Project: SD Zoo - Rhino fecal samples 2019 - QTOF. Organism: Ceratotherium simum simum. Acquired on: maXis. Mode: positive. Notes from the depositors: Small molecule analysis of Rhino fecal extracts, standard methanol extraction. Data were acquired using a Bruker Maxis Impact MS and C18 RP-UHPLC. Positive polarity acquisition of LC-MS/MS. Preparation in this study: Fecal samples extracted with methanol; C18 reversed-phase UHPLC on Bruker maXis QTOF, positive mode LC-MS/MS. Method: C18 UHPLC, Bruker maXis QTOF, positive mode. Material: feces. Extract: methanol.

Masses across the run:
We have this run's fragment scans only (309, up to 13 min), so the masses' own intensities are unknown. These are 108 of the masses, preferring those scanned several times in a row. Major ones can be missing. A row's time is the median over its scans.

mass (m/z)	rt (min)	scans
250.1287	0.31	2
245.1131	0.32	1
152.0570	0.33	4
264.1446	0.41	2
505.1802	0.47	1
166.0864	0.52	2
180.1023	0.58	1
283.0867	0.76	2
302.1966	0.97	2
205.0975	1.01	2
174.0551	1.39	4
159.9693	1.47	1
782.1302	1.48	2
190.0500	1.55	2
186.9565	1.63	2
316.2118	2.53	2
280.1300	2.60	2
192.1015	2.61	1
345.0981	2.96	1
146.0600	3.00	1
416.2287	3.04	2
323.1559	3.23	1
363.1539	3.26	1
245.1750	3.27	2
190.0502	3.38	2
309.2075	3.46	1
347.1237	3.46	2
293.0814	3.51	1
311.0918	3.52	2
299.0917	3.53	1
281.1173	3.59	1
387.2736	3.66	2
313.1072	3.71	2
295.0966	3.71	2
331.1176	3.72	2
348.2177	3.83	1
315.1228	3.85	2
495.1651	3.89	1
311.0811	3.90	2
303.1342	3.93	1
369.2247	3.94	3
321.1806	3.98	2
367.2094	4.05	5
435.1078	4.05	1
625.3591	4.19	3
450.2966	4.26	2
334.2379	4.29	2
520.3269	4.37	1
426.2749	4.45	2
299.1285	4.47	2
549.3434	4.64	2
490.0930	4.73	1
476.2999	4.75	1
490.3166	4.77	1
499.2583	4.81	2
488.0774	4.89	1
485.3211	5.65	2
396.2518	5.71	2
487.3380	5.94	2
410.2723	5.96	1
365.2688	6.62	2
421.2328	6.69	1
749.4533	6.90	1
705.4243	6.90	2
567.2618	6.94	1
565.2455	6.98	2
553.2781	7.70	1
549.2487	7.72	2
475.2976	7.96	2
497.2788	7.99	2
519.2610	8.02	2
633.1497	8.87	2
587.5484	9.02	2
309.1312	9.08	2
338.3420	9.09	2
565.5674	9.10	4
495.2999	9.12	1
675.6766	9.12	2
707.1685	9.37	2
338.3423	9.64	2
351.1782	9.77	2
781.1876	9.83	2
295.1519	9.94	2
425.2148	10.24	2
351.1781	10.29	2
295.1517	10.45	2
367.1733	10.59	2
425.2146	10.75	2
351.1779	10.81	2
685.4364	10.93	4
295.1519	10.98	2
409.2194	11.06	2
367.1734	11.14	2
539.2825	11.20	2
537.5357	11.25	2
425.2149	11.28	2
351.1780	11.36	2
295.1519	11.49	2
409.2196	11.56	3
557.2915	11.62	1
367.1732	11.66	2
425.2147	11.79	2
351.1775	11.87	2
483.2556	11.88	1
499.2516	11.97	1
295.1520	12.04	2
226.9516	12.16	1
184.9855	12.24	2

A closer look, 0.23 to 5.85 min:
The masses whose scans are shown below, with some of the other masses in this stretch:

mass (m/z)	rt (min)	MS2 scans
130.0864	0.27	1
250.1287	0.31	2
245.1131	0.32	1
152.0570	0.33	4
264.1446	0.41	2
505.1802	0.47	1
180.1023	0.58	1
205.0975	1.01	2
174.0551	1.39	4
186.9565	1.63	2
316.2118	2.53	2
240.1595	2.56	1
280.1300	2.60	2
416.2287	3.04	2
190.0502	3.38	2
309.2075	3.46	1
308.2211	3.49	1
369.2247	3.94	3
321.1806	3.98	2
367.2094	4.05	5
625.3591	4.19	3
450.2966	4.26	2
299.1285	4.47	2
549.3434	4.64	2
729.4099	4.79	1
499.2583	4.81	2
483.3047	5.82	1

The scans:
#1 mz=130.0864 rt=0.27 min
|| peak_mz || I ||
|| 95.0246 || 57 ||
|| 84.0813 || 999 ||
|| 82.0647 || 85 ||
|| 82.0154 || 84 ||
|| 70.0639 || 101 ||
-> C6H12NO2+; most likely C6H11NO2 as [M+H]+. No structure assigned. (p = 0.94). Class: Carboxylic acids and derivatives.
Peak formulas, by exact mass: 82.0647 C5H8N+ loss of CH4O2; 84.0813 C5H10N+ loss of CH2O2
Structure candidates for C6H11NO2 [M+H]+, most likely first: N-Methyl-L-proline, CN1CCCC1C(=O)O 13%; Pipecolic acid, O=C(O)C1CCCCN1 4%; other 83%

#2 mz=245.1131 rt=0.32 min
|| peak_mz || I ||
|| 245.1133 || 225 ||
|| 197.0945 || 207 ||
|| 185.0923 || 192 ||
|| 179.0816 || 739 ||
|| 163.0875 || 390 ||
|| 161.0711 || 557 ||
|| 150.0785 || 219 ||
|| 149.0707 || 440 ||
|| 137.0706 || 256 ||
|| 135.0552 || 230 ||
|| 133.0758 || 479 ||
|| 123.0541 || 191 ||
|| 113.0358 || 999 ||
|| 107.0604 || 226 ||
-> C10H17N2O5+; most likely C10H16N2O5 as [M+H]+. No structure assigned. (p = 0.98). Class: Diazines.
Peak formulas, by exact mass: 107.0604 C6H7N2+; 133.0758 C8H9N2+; 135.0552 C7H7N2O+; 137.0706 C7H9N2O+; 149.0707 C8H9N2O+; 150.0785 C8H10N2O+•; 161.0711 C9H9N2O+; 163.0875 C9H11N2O+; 179.0816 C9H11N2O2+; 185.0923 C8H13N2O3+ loss of C2H4O2; 245.1133 C10H17N2O5+ precursor
Structure candidates for C10H16N2O5 [M+H]+, most likely first: OCC(O)Cc1cnc(C(O)C(O)CO)cn1 14%; 1-[6-(2,3-dihydroxypropyl)pyrazin-2-yl]propane-1,2,3-triol, OCC(O)Cc1cncc(C(O)C(O)CO)n1 9%; 1-[6-(3,3-dihydroxypropyl)pyrazin-2-yl]propane-1,2,3-triol, OCC(O)C(O)c1cncc(CCC(O)O)n1 4%; other 73%

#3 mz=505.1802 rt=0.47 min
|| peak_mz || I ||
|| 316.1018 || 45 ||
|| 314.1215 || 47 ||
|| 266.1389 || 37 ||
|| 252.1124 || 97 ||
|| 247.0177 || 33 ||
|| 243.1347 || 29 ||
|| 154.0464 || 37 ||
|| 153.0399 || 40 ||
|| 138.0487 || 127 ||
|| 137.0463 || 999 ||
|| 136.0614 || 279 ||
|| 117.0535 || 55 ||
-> Best ion formula, uncertain: C20H25N8O8+. (p = 0.70). Class: Purine nucleosides.
Peak formulas, by exact mass: 137.0463 C5H5N4O+; 314.1215 C10H16N7O5+

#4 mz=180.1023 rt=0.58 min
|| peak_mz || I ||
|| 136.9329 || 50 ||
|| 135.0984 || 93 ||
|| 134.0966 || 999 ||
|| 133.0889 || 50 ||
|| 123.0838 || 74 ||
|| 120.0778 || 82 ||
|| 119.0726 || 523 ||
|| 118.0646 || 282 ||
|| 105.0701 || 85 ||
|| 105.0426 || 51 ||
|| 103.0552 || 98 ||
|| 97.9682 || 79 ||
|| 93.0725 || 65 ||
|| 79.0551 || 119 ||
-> C10H14NO2+; most likely C10H13NO2 as [M+H]+. No structure assigned. (p = 0.98).
Peak formulas, by exact mass: 79.0551 C6H7+; 103.0552 C8H7+ loss of C2H7NO2; 105.0701 C8H9+ loss of C2H5NO2; 118.0646 C8H8N+ loss of C2H6O2; 119.0726 C8H9N+•; 134.0966 C9H12N+ loss of CH2O2
Structure candidates for C10H13NO2 [M+H]+, most likely first: N-Methylphenylalanine, CNC(Cc1ccccc1)C(=O)O 46%; other 54%

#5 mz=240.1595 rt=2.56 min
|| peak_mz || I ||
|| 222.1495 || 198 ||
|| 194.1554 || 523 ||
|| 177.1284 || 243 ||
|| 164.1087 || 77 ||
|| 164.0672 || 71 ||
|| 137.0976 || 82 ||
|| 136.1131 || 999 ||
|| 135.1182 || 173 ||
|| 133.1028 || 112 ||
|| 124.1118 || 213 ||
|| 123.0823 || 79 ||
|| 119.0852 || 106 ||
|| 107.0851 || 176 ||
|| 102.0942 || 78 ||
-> Ion formula C13H22NO3+; adduct and structure open. (p = 0.97).
Peak formulas, by exact mass: 107.0851 C8H11+; 119.0852 C9H11+; 124.1118 C8H14N+; 136.1131 C9H14N+; 177.1284 C12H17O+ loss of CH5NO2; 222.1495 C13H20NO2+ loss of H2O

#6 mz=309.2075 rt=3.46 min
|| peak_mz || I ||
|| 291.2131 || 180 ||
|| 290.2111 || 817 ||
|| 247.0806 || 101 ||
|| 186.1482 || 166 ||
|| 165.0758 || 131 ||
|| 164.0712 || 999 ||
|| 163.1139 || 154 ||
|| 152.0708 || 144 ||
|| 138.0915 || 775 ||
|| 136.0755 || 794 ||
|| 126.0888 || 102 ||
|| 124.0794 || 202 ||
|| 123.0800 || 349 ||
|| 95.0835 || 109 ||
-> Unknown.

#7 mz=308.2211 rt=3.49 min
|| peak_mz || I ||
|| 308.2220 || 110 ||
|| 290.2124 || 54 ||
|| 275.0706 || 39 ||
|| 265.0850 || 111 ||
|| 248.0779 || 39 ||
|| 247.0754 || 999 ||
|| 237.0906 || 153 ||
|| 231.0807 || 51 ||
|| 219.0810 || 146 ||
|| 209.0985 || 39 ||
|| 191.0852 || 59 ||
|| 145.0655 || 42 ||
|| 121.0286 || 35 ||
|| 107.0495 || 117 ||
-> Best ion formula, uncertain: C18H30NO3+. This scan alone may not settle the call. Some main peaks are unassigned, so the spectrum may be mixed.

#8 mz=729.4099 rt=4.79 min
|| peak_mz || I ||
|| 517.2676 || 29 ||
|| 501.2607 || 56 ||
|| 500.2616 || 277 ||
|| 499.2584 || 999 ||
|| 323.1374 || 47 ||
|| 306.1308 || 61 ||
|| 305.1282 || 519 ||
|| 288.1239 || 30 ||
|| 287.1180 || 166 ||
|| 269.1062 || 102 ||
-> Formula candidates: C41H58N2NaO8+ 0.15.

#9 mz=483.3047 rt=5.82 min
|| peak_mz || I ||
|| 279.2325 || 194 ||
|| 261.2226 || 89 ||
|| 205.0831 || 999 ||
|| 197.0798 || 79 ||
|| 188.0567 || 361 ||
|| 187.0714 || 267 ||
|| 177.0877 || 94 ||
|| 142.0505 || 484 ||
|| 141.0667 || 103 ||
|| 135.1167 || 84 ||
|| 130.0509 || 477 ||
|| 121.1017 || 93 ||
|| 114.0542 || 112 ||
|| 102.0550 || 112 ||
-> C25H43N2O7+; most likely C25H42N2O7 as [M+H]+. No structure assigned. (p = 0.75). Class: Carboxylic acids and derivatives.
Peak formulas, by exact mass: 102.0550 C4H8NO2+; 114.0542 C5H8NO2+; 121.1017 C9H13+; 130.0509 C5H8NO3+; 135.1167 C10H15+; 141.0667 C6H9N2O2+; 142.0505 C6H8NO3+; 177.0877 C6H13N2O4+; 187.0714 C7H11N2O4+; 205.0831 C7H13N2O5+; 261.2226 C18H29O+; 279.2325 C18H31O2+

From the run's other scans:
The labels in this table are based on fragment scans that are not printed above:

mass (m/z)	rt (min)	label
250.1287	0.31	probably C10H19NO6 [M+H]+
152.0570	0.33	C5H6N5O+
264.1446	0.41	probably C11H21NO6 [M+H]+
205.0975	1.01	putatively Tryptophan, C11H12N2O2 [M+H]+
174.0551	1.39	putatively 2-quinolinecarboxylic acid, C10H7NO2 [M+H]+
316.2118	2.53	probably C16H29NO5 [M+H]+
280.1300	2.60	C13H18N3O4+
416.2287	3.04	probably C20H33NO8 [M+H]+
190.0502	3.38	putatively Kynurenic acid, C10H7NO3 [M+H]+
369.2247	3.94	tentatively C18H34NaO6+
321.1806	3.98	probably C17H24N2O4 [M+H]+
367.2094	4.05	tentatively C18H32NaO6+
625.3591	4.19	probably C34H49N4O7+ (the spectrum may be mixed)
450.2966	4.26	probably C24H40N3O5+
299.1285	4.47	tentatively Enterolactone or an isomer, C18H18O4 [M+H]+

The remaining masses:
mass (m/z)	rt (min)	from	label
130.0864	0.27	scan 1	probably C6H11NO2 [M+H]+
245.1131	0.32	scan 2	probably C10H16N2O5 [M+H]+
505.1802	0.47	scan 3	tentatively C20H25N8O8+
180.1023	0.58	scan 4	probably C10H13NO2 [M+H]+
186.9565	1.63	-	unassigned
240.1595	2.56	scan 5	C13H22NO3+
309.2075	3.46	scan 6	unassigned
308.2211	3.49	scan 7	tentatively C18H30NO3+ (the spectrum may be mixed)
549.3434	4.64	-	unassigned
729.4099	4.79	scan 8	unassigned
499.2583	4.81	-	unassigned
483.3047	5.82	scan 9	probably C25H42N2O7 [M+H]+